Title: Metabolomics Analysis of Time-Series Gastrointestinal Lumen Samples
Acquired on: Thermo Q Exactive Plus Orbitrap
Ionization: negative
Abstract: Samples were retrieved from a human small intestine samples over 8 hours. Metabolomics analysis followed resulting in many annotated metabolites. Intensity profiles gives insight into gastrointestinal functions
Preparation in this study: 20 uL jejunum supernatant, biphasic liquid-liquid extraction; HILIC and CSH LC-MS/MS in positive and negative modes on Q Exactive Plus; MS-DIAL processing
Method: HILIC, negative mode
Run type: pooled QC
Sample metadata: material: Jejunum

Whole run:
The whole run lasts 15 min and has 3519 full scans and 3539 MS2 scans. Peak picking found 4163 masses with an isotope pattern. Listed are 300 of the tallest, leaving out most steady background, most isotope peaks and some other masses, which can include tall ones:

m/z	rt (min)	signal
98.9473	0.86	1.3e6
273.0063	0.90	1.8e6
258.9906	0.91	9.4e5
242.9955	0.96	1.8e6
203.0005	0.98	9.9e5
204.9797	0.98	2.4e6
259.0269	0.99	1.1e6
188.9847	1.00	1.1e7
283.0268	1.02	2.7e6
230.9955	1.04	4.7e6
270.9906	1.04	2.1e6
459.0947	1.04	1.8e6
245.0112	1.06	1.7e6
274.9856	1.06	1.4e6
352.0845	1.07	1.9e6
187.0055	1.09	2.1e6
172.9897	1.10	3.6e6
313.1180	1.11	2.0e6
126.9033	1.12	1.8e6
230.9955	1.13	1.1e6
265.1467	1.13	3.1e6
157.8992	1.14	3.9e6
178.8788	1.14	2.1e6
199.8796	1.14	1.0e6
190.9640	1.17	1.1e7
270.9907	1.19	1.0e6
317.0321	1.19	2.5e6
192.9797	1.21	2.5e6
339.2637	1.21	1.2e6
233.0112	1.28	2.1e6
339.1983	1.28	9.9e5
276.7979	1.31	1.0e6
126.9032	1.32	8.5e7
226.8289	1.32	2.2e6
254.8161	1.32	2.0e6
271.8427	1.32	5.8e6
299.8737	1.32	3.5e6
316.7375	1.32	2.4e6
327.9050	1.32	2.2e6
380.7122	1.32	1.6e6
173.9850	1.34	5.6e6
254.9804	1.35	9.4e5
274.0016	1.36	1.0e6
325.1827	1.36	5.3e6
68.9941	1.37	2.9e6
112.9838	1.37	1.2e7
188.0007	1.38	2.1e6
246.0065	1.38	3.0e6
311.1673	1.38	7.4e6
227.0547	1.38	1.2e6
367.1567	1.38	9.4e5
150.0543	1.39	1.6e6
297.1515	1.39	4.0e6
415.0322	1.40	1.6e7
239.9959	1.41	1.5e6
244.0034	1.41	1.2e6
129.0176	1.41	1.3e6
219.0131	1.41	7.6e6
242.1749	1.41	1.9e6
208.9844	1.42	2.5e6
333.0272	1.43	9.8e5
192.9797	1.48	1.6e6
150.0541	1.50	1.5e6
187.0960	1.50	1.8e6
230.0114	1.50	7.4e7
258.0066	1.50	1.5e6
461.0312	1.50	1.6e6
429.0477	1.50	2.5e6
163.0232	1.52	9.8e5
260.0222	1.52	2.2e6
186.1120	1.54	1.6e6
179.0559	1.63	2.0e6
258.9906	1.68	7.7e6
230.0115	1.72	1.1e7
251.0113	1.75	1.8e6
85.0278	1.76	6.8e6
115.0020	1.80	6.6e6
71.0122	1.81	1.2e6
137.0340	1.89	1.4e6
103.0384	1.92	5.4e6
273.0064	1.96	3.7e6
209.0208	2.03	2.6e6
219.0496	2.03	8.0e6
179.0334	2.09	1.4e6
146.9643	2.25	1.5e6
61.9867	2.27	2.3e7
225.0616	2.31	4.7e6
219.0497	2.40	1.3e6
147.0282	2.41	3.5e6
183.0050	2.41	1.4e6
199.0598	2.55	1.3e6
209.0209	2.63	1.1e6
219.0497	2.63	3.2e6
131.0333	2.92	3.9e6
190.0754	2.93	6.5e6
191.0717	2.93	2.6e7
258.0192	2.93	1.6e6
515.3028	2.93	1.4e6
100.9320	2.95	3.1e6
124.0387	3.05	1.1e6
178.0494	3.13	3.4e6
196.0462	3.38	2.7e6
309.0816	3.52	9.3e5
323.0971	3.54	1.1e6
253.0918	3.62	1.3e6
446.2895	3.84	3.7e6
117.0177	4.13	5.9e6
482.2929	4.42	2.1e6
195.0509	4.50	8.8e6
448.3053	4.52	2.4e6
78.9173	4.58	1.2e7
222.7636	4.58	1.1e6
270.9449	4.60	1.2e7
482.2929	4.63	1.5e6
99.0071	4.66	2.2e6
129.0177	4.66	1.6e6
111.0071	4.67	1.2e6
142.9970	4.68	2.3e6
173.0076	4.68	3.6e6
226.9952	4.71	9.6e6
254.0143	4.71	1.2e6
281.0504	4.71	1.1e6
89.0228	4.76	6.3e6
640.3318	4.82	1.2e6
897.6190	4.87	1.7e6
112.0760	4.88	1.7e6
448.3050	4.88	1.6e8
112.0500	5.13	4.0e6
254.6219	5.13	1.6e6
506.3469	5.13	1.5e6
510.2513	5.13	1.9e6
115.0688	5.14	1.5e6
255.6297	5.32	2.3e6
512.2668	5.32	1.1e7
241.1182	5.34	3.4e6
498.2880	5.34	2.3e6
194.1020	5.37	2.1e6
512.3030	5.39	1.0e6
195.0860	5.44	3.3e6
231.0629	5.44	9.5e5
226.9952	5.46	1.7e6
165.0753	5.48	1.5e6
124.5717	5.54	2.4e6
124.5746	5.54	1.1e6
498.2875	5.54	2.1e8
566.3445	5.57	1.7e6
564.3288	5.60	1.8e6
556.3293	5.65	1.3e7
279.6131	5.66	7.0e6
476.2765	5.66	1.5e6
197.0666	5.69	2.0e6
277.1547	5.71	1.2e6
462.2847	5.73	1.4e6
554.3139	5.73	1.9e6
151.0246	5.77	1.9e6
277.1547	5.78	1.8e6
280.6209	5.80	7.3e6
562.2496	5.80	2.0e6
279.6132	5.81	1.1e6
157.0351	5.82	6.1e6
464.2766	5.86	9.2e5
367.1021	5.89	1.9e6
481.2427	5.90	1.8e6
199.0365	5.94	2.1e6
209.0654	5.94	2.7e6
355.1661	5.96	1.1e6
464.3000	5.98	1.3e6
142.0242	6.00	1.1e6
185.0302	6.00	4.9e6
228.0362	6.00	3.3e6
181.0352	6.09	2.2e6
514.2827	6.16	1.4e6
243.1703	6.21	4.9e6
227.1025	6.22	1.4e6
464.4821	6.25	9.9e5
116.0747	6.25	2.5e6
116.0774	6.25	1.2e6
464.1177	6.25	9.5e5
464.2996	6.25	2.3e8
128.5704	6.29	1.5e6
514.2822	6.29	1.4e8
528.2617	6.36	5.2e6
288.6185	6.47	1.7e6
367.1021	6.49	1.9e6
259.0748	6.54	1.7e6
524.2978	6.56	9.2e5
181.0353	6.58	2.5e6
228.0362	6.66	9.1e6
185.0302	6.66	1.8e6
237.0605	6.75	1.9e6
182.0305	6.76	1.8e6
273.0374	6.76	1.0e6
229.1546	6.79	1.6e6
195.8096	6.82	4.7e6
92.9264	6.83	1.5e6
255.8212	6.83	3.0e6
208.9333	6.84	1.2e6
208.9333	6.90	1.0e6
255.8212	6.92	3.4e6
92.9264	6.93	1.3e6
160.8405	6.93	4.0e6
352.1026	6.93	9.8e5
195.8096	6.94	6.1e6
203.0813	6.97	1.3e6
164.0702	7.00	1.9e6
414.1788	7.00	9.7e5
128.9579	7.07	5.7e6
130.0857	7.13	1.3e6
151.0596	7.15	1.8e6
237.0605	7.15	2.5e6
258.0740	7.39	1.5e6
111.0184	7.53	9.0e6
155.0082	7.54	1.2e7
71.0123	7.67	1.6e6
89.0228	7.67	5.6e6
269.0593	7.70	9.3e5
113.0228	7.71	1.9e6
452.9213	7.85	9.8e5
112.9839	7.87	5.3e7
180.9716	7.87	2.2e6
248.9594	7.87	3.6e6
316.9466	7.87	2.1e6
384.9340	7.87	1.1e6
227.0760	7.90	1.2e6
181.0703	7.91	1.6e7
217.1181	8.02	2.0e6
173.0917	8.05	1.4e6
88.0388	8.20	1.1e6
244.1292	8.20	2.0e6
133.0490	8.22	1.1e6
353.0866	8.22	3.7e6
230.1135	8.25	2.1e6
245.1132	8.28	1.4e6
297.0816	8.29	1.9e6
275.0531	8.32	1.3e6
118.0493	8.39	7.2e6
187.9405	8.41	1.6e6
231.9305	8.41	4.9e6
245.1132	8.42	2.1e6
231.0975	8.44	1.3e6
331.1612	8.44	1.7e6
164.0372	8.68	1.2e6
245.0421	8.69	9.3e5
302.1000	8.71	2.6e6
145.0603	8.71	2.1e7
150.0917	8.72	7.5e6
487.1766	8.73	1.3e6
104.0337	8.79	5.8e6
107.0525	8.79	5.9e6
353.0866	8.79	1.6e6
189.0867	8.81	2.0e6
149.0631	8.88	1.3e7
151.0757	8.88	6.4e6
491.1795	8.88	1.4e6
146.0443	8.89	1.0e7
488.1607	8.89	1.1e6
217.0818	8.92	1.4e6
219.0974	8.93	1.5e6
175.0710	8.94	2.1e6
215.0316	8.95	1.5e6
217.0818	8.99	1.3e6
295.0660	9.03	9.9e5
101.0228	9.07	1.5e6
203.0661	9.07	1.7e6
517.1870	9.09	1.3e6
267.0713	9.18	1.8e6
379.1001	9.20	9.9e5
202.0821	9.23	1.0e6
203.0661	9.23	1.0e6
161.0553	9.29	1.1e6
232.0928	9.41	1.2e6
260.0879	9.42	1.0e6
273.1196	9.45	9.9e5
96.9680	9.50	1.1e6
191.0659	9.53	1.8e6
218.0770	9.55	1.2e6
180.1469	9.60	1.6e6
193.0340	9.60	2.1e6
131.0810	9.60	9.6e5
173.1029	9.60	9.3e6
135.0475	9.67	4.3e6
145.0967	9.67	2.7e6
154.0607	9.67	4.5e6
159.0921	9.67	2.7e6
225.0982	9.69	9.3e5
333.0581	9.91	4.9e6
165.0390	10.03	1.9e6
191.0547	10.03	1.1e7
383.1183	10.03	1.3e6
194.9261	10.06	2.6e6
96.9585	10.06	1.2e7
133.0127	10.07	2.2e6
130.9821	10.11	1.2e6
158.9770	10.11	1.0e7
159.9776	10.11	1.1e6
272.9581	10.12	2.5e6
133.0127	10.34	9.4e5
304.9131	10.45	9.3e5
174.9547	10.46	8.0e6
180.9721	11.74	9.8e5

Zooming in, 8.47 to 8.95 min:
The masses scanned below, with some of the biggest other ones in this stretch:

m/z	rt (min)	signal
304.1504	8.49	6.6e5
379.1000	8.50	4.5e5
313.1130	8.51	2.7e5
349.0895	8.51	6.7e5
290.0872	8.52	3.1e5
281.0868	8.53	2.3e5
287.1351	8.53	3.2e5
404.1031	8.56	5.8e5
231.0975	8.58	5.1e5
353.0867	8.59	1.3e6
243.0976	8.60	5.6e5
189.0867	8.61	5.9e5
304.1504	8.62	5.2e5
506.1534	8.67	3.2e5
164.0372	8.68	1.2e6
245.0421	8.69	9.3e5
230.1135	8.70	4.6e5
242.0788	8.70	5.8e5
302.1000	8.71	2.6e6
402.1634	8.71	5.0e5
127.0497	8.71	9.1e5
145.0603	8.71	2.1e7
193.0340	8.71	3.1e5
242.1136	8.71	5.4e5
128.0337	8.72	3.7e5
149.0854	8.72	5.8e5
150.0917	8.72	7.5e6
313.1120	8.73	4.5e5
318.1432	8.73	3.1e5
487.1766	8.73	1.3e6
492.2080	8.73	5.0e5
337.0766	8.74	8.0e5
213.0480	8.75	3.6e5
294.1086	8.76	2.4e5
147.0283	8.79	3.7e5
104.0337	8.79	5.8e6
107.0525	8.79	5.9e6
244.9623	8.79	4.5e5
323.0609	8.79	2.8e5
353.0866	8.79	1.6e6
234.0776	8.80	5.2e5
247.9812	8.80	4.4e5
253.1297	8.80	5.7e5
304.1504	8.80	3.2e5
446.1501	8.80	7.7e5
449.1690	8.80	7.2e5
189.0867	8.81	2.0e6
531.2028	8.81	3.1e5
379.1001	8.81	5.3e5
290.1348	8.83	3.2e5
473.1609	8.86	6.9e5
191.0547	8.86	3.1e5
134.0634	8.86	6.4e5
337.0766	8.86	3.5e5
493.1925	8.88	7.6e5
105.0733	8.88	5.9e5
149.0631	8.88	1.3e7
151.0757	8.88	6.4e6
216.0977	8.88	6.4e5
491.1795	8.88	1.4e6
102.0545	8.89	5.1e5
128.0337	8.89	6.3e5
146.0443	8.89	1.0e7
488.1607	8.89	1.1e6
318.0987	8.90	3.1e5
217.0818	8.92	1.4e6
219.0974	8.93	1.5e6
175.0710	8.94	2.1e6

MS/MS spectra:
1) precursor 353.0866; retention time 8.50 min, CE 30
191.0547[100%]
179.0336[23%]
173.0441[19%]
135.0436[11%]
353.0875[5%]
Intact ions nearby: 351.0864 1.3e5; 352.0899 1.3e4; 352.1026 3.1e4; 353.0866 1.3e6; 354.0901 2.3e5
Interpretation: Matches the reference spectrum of Chlorogenic Acid. Formula C16H18O9, ion [M-H]-, structure O=C(C=Cc1ccc(O)c(O)c1)OC1CC(O)(C(=O)O)CC(O)C1O. Ambiguous: Cryptochlorogenic acid (O=C(C=Cc1ccc(O)c(O)c1)OC1C(O)CC(O)(C(=O)O)CC1O) fits too. Class: Organooxygen compounds.
Annotated peaks:
  353.0875 C16H17O9- precursor
  191.0547 C7H11O6-
  179.0336 C9H7O4-
  173.0441 C7H9O5-
  135.0436 C8H7O2-

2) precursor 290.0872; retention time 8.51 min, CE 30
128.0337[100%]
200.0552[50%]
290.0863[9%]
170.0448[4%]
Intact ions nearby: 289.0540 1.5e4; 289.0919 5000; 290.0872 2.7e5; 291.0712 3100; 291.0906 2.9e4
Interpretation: Ion C11H16NO8-, likely [M-H]- of C11H17NO8; structure open. Likely class: Carboxylic acids and derivatives.
Annotated peaks:
  290.0863 C11H16NO8- precursor
  200.0552 C8H10NO5-
  170.0448 C7H8NO4-
  128.0337 C5H6NO3-

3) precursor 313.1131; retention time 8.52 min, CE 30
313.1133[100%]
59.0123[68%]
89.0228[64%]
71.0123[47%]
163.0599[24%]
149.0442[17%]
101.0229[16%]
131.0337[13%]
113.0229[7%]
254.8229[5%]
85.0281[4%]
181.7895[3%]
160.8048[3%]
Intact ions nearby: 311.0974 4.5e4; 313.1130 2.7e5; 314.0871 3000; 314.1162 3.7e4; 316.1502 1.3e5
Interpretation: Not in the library, but it fragments like maltitol (OCC(O)C(O)C(OC1OC(CO)C(O)C(O)C1O)C(O)CO) offset by -30.0106 = -CH2O. Ion C11H21O10-, neutral C11H22O10. The formula is firmer than the structure.
Annotated peaks:
  313.1133 C11H21O10- precursor
  163.0599 C6H11O5-
  149.0442 C5H9O5-
  131.0337 C5H7O4-
  113.0229 C5H5O3-
  101.0229 C4H5O3-
  89.0228 C3H5O3-
  85.0281 C4H5O2-
  71.0123 C3H3O2-
  59.0123 C2H3O2-

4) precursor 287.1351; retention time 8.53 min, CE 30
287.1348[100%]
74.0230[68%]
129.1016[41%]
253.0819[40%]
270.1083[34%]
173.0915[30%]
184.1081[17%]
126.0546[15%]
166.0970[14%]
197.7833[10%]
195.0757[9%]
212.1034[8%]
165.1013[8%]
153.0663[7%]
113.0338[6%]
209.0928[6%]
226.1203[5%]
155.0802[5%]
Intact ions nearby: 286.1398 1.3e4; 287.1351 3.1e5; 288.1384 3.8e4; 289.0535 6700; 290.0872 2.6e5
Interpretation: Composition C11H19N4O5-; not identified further. May be an in-source fragment.
Annotated peaks:
  287.1348 C11H19N4O5- precursor
  270.1083 C11H16N3O5-
  209.0928 C10H13N2O3-
  195.0757 C9H11N2O3-
  184.1081 C8H14N3O2-
  173.0915 C7H13N2O3-
  166.0970 C8H12N3O-
  165.1013 C9H13N2O-
  155.0802 C7H11N2O2-
  153.0663 C7H9N2O2-
  129.1016 C6H13N2O-
  126.0546 C6H8NO2-
  113.0338 C4H5N2O2-
  74.0230 C2H4NO2-

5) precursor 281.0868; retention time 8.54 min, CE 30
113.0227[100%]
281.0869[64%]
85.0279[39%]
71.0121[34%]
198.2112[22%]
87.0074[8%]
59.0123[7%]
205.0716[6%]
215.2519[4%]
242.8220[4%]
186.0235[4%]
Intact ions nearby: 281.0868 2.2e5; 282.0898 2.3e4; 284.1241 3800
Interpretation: Ion C10H17O9-, likely [M-H]- of C10H18O9; structure open.
Annotated peaks:
  281.0869 C10H17O9- precursor
  113.0227 C5H5O3-
  87.0074 C3H3O3-
  85.0279 C4H5O2-
  71.0121 C3H3O2-
  59.0123 C2H3O2-

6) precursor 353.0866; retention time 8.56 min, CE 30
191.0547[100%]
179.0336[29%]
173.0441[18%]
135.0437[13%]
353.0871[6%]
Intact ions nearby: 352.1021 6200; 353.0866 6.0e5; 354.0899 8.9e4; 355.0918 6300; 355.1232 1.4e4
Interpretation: Chlorogenic Acid, C16H18O9, [M-H]-, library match (level 2). SMILES OC(=O)C1(O)CC(O)C(O)C(OC(=O)C=Cc2ccc(O)c(O)c2)C1. Class: Organic oxygen compounds / Organooxygen compounds.
Annotated peaks:
  353.0871 C16H17O9- precursor
  191.0547 C7H11O6- quinate
  179.0336 C9H7O4- caffeate
  173.0441 C7H9O5-
  135.0437 C8H7O2-

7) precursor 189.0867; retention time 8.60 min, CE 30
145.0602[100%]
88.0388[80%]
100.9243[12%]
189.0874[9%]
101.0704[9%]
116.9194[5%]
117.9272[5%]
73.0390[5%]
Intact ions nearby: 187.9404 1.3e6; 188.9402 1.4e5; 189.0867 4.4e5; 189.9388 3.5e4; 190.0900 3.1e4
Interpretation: Composition C7H13N2O4-; not identified further. Likely class: Carboxylic acids and derivatives.
Annotated peaks:
  189.0874 C7H13N2O4- precursor
  145.0602 C5H9N2O3-
  101.0704 C4H9N2O-
  88.0388 C3H6NO2-
  73.0390 C2H5N2O-

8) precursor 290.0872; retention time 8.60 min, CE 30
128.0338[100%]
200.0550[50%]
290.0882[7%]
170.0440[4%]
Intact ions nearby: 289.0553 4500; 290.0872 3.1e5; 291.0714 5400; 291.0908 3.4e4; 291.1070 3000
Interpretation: Ion C11H16NO8-, likely [M-H]- of C11H17NO8; structure open. Likely class: Carboxylic acids and derivatives.
Annotated peaks:
  290.0882 C11H16NO8- precursor
  200.0550 C8H10NO5-
  128.0338 C5H6NO3-

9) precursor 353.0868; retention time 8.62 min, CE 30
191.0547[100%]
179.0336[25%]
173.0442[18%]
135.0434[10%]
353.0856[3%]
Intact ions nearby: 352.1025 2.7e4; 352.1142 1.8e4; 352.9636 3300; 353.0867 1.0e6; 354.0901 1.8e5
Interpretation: Chlorogenic Acid, C16H18O9, [M-H]-, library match (level 2). SMILES O=C(C=Cc1ccc(O)c(O)c1)OC1CC(O)(C(=O)O)CC(O)C1O. Belongs to Organooxygen compounds.
Annotated peaks:
  353.0856 C16H17O9- precursor
  191.0547 C7H11O6- quinate
  179.0336 C9H7O4- caffeate
  173.0442 C7H9O5-
  135.0434 C8H7O2-

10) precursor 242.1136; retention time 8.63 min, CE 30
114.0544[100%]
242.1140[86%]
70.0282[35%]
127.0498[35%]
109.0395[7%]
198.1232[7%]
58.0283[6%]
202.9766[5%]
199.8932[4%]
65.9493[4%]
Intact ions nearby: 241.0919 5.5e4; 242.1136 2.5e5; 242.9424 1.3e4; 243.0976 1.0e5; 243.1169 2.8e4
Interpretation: Composition C10H16N3O4-; not identified further. Likely class: Carboxylic acids and derivatives. May be an in-source fragment.
Annotated peaks:
  242.1140 C10H16N3O4- precursor
  198.1232 C9H16N3O2-
  127.0498 C5H7N2O2-
  114.0544 C5H8NO2-
  109.0395 C5H5N2O-
  70.0282 C3H4NO-
  58.0283 C2H4NO-

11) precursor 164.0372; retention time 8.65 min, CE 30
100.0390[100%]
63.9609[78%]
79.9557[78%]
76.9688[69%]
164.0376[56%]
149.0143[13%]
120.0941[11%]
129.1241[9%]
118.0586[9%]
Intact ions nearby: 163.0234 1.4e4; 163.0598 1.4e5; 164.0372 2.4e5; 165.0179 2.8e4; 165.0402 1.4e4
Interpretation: Neutral formula C5H11NO3S ([M-H]-); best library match Methionine sulfoxide, SMILES CS(=O)CCC(N)C(=O)O. Class: Organic acids and derivatives > Carboxylic acids and derivatives.
Annotated peaks:
  164.0376 C5H10NO3S- precursor
  100.0390 C4H6NO2-
  76.9688 CHO2S-

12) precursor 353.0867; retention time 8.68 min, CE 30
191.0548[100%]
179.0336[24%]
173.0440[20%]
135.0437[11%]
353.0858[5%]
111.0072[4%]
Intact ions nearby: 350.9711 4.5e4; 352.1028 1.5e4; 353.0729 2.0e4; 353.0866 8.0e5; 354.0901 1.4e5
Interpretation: Chlorogenic Acid, C16H18O9, [M-H]-, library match (level 2). SMILES O=C(C=Cc1ccc(O)c(O)c1)OC1CC(O)(C(=O)O)CC(O)C1O Alternative with the same formula: Cryptochlorogenic acid (O=C(C=Cc1ccc(O)c(O)c1)OC1C(O)CC(O)(C(=O)O)CC1O). Belongs to Organic oxygen compounds / Organooxygen compounds.
Annotated peaks:
  353.0858 C16H17O9- precursor
  191.0548 C7H11O6-
  179.0336 C9H7O4-
  173.0440 C7H9O5-
  135.0437 C8H7O2-

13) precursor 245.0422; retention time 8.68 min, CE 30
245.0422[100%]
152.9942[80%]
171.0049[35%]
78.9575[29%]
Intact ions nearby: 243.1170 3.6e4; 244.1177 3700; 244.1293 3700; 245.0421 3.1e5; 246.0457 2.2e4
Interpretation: Composition C6H14O8P-; not identified further.
Annotated peaks:
  245.0422 C6H14O8P- precursor
  171.0049 C3H8O6P-
  152.9942 C3H6O5P-
  78.9575 O3P-

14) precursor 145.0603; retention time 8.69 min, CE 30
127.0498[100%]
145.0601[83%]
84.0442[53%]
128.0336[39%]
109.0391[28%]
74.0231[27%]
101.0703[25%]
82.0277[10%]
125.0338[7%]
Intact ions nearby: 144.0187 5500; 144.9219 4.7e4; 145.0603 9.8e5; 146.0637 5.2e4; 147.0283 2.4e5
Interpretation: Neutral formula C5H10N2O3 ([M-H]-); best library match Glutamine, SMILES NC(=O)CCC(N)C(=O)O. Could also be Ala-gly (CC(N)C(=O)NCC(=O)O). Belongs to Organic acids and derivatives / Carboxylic acids and derivatives.
Annotated peaks:
  145.0601 C5H9N2O3- precursor
  128.0336 C5H6NO3-
  127.0498 C5H7N2O2-
  109.0391 C5H5N2O-
  101.0703 C4H9N2O-
  84.0442 C4H6NO-
  74.0231 C2H4NO2-

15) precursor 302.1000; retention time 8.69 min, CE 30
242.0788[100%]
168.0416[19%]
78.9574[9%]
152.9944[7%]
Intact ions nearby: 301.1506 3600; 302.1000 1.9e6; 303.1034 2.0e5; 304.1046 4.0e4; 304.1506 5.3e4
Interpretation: Composition C9H21NO8P-; not identified further. Likely class: Organic phosphoric acids and derivatives.
Annotated peaks:
  242.0788 C7H17NO6P-
  168.0416 C4H11NO4P-
  152.9944 C3H6O5P-
  78.9574 O3P-
Possible structures (probability):
  28% Glycero-3-phosphocholine, C[N+](C)(C)CCOP(=O)([O-])OCC(O)CO as [M+HCOO]-
  9% CN(C)CCOP(=O)(O)OCC(O)CO as [M+CH3COO]-
  5% beta-glycerylphosphocholine, C[N+](C)(C)CCOP(=O)([O-])OC(CO)CO as [M+HCOO]-
  58% none of these

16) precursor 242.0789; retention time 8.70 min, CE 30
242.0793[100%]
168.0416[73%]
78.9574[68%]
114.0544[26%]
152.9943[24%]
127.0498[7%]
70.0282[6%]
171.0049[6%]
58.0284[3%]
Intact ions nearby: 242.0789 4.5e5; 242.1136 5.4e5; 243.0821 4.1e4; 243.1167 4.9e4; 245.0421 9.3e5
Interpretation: Comes out with scan 15, whose fragments include this mass, so it may be a piece broken off in the ion source. Without that clue: Composition C7H17NO6P-; not identified further.
Annotated peaks:
  242.0793 C7H17NO6P- precursor
  171.0049 C3H8O6P-
  168.0416 C4H11NO4P-
  152.9943 C3H6O5P-
  114.0544 C5H8NO2-
  78.9574 O3P-
  70.0282 C3H4NO-
  58.0284 C2H4NO-

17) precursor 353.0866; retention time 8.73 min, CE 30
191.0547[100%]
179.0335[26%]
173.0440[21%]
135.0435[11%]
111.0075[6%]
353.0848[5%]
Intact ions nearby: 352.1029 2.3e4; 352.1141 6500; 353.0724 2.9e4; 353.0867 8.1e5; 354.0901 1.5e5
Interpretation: Chlorogenic Acid, C16H18O9, [M-H]-, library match (level 2). SMILES O=C(C=Cc1ccc(O)c(O)c1)OC1CC(O)(C(=O)O)CC(O)C1O Alternative with the same formula: Cryptochlorogenic acid (O=C(C=Cc1ccc(O)c(O)c1)OC1C(O)CC(O)(C(=O)O)CC1O). Belongs to Organic oxygen compounds > Organooxygen compounds.
Annotated peaks:
  353.0848 C16H17O9- precursor
  191.0547 C7H11O6-
  179.0335 C9H7O4-
  173.0440 C7H9O5-
  135.0435 C8H7O2-

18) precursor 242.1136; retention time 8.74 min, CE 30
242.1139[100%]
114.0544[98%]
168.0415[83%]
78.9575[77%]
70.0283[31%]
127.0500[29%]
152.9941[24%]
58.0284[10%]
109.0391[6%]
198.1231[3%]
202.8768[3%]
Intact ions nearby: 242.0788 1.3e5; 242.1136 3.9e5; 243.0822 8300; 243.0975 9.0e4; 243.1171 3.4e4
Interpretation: Composition C10H16N3O4-; not identified further. Likely class: Carboxylic acids and derivatives.
Annotated peaks:
  242.1139 C10H16N3O4- precursor
  127.0500 C5H7N2O2-
  114.0544 C5H8NO2-
  109.0391 C5H5N2O-
  70.0283 C3H4NO-
  58.0284 C2H4NO-

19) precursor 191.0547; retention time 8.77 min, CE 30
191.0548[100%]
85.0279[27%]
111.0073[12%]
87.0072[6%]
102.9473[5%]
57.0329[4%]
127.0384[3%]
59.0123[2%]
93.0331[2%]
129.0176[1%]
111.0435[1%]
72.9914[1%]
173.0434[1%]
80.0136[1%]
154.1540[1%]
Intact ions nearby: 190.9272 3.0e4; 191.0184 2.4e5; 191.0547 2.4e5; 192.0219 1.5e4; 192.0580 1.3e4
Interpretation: Level 3: C7H12O6 | [M-H]- | Quinic acid or isomer | O=C(O)C1(O)CC(O)C(O)C(O)C1. Compound class: Organic oxygen compounds > Organooxygen compounds.
Annotated peaks:
  191.0548 C7H11O6- precursor
  173.0434 C7H9O5-
  127.0384 C6H7O3-
  111.0435 C6H7O2-
  93.0331 C6H5O-
  87.0072 C3H3O3-
  85.0279 C4H5O2-
  59.0123 C2H3O2-

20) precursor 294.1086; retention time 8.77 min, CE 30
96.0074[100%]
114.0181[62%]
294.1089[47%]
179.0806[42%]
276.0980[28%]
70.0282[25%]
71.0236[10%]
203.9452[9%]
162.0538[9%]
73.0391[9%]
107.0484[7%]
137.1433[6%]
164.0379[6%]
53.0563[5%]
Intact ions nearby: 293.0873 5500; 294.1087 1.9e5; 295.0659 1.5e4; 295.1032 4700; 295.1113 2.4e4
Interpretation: Composition C13H16N3O5-; not identified further. Likely class: Carboxylic acids and derivatives.
Annotated peaks:
  294.1089 C13H16N3O5- precursor
  276.0980 C13H14N3O4-
  179.0806 C9H11N2O2-
  162.0538 C9H8NO2-
  114.0181 C4H4NO3-
  107.0484 C7H7O-
  96.0074 C4H2NO2-
  73.0391 C2H5N2O-
  71.0236 C2H3N2O-
  70.0282 C3H4NO-

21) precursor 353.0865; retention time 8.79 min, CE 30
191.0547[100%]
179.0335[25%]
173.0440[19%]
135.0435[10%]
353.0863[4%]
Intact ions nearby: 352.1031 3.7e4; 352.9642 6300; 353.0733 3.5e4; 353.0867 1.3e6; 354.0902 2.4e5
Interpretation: C16H18O9, seen as [M-H]-. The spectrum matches Chlorogenic Acid, O=C(C=Cc1ccc(O)c(O)c1)OC1CC(O)(C(=O)O)CC(O)C1O (MSI level 2). The isomer Cryptochlorogenic acid (O=C(C=Cc1ccc(O)c(O)c1)OC1C(O)CC(O)(C(=O)O)CC1O) fits about as well. (Organic oxygen compounds > Organooxygen compounds).
Annotated peaks:
  353.0863 C16H17O9- precursor
  191.0547 C7H11O6-
  179.0335 C9H7O4-
  173.0440 C7H9O5-
  135.0435 C8H7O2-

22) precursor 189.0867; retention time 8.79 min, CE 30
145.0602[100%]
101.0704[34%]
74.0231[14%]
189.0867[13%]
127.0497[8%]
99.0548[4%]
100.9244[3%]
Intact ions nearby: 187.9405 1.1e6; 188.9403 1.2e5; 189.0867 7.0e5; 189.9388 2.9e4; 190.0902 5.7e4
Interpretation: Composition C7H13N2O4-; not identified further. Likely class: Carboxylic acids and derivatives.
Annotated peaks:
  189.0867 C7H13N2O4- precursor
  145.0602 C5H9N2O3-
  127.0497 C5H7N2O2-
  101.0704 C4H9N2O-
  74.0231 C2H4NO2-

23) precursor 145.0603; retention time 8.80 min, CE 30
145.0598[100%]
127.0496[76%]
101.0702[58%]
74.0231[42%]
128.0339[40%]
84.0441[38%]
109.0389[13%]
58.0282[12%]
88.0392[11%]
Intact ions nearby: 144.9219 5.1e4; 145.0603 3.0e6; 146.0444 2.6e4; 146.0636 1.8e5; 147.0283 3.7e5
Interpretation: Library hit: Glutamine; C5H10N2O3; [M-H]-; NC(=O)CCC(N)C(=O)O. Compound class: Organic acids and derivatives > Carboxylic acids and derivatives.
Annotated peaks:
  145.0598 C5H9N2O3- precursor
  128.0339 C5H6NO3-
  127.0496 C5H7N2O2-
  109.0389 C5H5N2O-
  101.0702 C4H9N2O-
  84.0441 C4H6NO-
  74.0231 C2H4NO2- glycinate

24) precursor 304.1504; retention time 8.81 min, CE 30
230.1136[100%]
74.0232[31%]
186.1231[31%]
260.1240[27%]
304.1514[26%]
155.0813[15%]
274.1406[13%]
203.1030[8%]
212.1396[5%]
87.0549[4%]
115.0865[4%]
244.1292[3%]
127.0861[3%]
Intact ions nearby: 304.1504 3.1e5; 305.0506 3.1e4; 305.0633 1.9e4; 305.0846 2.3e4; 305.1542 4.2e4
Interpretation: Composition C12H22N3O6-; not identified further.
Annotated peaks:
  304.1514 C12H22N3O6- precursor
  212.1396 C10H18N3O2-
  203.1030 C8H15N2O4-
  186.1231 C8H16N3O2-
  155.0813 C7H11N2O2-
  87.0549 C3H7N2O-
  74.0232 C2H4NO2-

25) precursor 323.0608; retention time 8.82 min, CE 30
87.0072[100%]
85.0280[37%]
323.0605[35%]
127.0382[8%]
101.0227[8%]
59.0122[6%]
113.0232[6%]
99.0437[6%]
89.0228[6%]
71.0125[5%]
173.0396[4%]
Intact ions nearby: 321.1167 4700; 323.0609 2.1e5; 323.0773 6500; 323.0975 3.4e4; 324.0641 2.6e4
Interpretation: Ion C11H15O11-, likely [M-H]- of C11H16O11; structure open.
Annotated peaks:
  323.0605 C11H15O11- precursor
  127.0382 C6H7O3-
  113.0232 C5H5O3-
  101.0227 C4H5O3-
  99.0437 C5H7O2-
  89.0228 C3H5O3-
  87.0072 C3H3O3-
  85.0280 C4H5O2-
  71.0125 C3H3O2-
  59.0122 C2H3O2-
Possible structures for C11H16O11 [M-H]- (probability):
  6% O=C(O)CC(O)(CC(=O)C(=O)C(O)C(O)C(O)CO)C(=O)O (in silico)
  5% CC(=O)C(=O)OOC(=O)CC1(O)OC(CO)C(O)C(O)C1O
  89% none of these

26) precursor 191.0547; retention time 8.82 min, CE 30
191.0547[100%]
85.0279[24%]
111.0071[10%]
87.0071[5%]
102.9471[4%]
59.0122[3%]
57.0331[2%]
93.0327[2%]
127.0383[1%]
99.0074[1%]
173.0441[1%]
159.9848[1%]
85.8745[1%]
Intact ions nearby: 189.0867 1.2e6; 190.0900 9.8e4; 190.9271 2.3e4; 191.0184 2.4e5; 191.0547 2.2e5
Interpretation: C7H12O6, [M-H]-: Quinic acid or an isomer (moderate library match). O=C(O)C1(O)CC(O)C(O)C(O)C1. Class: Organic oxygen compounds / Organooxygen compounds.
Annotated peaks:
  191.0547 C7H11O6- precursor
  173.0441 C7H9O5-
  127.0383 C6H7O3-
  93.0327 C6H5O-
  87.0071 C3H3O3-
  85.0279 C4H5O2-
  59.0122 C2H3O2-

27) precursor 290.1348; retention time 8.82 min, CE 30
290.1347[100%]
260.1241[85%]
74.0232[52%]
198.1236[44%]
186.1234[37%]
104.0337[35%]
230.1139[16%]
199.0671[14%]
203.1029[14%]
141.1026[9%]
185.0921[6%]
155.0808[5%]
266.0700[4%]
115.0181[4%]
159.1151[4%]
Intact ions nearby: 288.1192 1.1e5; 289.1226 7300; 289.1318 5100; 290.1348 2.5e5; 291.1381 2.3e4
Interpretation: Composition C11H20N3O6-; not identified further. Likely class: Polypeptides.
Annotated peaks:
  290.1347 C11H20N3O6- precursor
  260.1241 C10H18N3O5-
  203.1029 C8H15N2O4-
  198.1236 C9H16N3O2-
  186.1234 C8H16N3O2-
  185.0921 C8H13N2O3-
  155.0808 C7H11N2O2-
  141.1026 C7H13N2O-
  104.0337 C3H6NO3-
  74.0232 C2H4NO2-

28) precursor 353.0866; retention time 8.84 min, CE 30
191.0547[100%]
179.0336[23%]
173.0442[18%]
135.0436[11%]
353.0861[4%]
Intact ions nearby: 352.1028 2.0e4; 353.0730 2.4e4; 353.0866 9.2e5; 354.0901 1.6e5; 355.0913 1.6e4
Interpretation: C16H18O9, seen as [M-H]-. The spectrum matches Chlorogenic Acid, O=C(C=Cc1ccc(O)c(O)c1)OC1CC(O)(C(=O)O)CC(O)C1O (MSI level 2). Could also be Cryptochlorogenic acid (O=C(C=Cc1ccc(O)c(O)c1)OC1C(O)CC(O)(C(=O)O)CC1O). Class: Organic oxygen compounds > Organooxygen compounds.
Annotated peaks:
  353.0861 C16H17O9- precursor
  191.0547 C7H11O6-
  179.0336 C9H7O4-
  173.0442 C7H9O5-
  135.0436 C8H7O2-

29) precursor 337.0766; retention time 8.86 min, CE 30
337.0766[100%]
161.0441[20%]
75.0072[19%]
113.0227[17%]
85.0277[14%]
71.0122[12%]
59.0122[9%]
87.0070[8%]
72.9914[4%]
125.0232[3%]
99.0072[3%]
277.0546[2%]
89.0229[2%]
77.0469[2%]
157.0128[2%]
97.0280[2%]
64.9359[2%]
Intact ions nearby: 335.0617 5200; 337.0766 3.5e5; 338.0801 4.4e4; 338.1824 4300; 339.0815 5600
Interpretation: Composition C12H17O11-; not identified further. Likely class: Organooxygen compounds.
Annotated peaks:
  337.0766 C12H17O11- precursor
  277.0546 C10H13O9-
  161.0441 C6H9O5-
  157.0128 C6H5O5-
  125.0232 C6H5O3-
  113.0227 C5H5O3-
  99.0072 C4H3O3-
  97.0280 C5H5O2-
  89.0229 C3H5O3-
  87.0070 C3H3O3-
  85.0277 C4H5O2-
  75.0072 C2H3O3-
  72.9914 C2HO3-
  71.0122 C3H3O2-
  59.0122 C2H3O2-

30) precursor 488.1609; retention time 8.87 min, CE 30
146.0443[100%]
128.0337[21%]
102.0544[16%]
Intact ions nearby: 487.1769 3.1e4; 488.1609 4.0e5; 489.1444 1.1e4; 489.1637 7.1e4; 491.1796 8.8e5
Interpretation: Low-mass fragments fit 128.0337 C5H6NO3-, 102.0544 C4H8NO2-.

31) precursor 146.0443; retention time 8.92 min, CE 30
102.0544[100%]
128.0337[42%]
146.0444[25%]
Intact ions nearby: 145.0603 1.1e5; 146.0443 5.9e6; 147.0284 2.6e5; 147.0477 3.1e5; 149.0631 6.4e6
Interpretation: C5H9NO4, seen as [M-H]-; assigned to glutamic acid, NC(CCC(=O)O)C(=O)O. Likely class: Carboxylic acids and derivatives.
Annotated peaks:
  146.0444 C5H8NO4- precursor
  128.0337 C5H6NO3-
  102.0544 C4H8NO2-
Possible structures for C5H9NO4 [M-H]- (probability):
  94% glutamic acid, NC(CCC(=O)O)C(=O)O
  6% none of these

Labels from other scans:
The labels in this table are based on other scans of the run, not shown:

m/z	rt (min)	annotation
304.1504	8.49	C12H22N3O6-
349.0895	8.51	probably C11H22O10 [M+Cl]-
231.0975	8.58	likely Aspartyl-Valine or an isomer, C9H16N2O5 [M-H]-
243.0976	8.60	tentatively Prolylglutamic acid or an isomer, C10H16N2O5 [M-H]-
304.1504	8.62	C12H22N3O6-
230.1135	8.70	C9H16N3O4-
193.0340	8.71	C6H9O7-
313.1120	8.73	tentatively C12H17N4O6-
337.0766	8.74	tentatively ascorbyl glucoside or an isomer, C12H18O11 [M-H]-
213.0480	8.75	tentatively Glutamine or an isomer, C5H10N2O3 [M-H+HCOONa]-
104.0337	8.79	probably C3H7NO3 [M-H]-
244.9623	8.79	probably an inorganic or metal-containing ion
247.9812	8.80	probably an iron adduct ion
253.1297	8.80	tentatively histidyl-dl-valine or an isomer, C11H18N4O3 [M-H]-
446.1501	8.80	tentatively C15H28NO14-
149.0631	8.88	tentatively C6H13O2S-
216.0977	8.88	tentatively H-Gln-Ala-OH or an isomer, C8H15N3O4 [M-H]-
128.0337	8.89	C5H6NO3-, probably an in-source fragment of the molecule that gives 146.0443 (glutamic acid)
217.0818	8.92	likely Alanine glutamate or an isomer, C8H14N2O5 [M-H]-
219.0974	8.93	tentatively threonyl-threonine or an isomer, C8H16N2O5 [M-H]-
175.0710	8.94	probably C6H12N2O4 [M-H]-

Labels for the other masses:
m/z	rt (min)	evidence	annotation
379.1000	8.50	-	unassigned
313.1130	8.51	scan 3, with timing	probably [M-H]- of the molecule that gives 349.0895 (C11H22O10)
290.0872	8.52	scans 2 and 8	probably C11H17NO8 [M-H]-
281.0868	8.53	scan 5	probably C10H18O9 [M-H]-
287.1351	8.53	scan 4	C11H19N4O5-
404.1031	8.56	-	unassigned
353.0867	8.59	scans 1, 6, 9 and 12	putatively Chlorogenic Acid or an isomer, C16H18O9 [M-H]-
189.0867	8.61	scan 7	C7H13N2O4-
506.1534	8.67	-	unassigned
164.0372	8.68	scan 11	putatively Methionine sulfoxide, C5H11NO3S [M-H]-
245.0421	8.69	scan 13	C6H14O8P-
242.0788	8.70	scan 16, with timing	C7H17NO6P-, probably an in-source fragment of the molecule that gives 302.1000 (C9H21NO8P-)
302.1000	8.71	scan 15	C9H21NO8P-
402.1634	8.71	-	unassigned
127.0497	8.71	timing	probably [M-H-H2O]- of the molecule that gives 145.0603 (putatively Glutamine or an isomer)
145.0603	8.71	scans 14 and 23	putatively Glutamine or an isomer, C5H10N2O3 [M-H]-
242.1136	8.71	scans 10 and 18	C10H16N3O4-
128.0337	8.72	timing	probably an in-source fragment of the molecule that gives 145.0603 (putatively Glutamine or an isomer)
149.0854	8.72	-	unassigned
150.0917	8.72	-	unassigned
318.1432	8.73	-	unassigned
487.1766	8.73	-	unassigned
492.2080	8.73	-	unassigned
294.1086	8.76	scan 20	C13H16N3O5-
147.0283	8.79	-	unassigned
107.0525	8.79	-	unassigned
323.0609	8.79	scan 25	probably C11H16O11 [M-H]-
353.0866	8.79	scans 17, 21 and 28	putatively Chlorogenic Acid or an isomer, C16H18O9 [M-H]-
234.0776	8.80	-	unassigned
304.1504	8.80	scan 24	C12H22N3O6-
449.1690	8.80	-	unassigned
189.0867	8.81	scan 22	C7H13N2O4-
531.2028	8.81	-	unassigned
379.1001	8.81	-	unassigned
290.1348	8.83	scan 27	C11H20N3O6-
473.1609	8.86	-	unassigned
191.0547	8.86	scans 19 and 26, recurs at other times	tentatively Quinic acid or an isomer, C7H12O6 [M-H]- (perhaps background, or a peak's tail)
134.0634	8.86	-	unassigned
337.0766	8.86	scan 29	C12H17O11-
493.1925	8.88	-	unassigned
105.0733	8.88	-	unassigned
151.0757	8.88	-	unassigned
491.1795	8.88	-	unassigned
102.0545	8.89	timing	probably an in-source fragment of the molecule that gives 146.0443 (glutamic acid)
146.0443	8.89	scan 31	glutamic acid, C5H9NO4 [M-H]-
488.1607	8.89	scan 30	unassigned
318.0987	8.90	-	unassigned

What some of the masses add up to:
- At 8.51 min, 2 masses probably come from one molecule, C11H22O10: 349.0895 [M+Cl]- and 313.1130 [M-H]-.
- At 8.71 min, 3 masses probably come from one molecule, putatively Glutamine or an isomer (C5H10N2O3): 145.0603 [M-H]-, 127.0497 [M-H-H2O]- and 128.0337 fragment.
- At 8.89 min, 3 masses probably come from one molecule, glutamic acid (C5H9NO4): 146.0443 [M-H]-, 102.0545 fragment and 128.0337 fragment.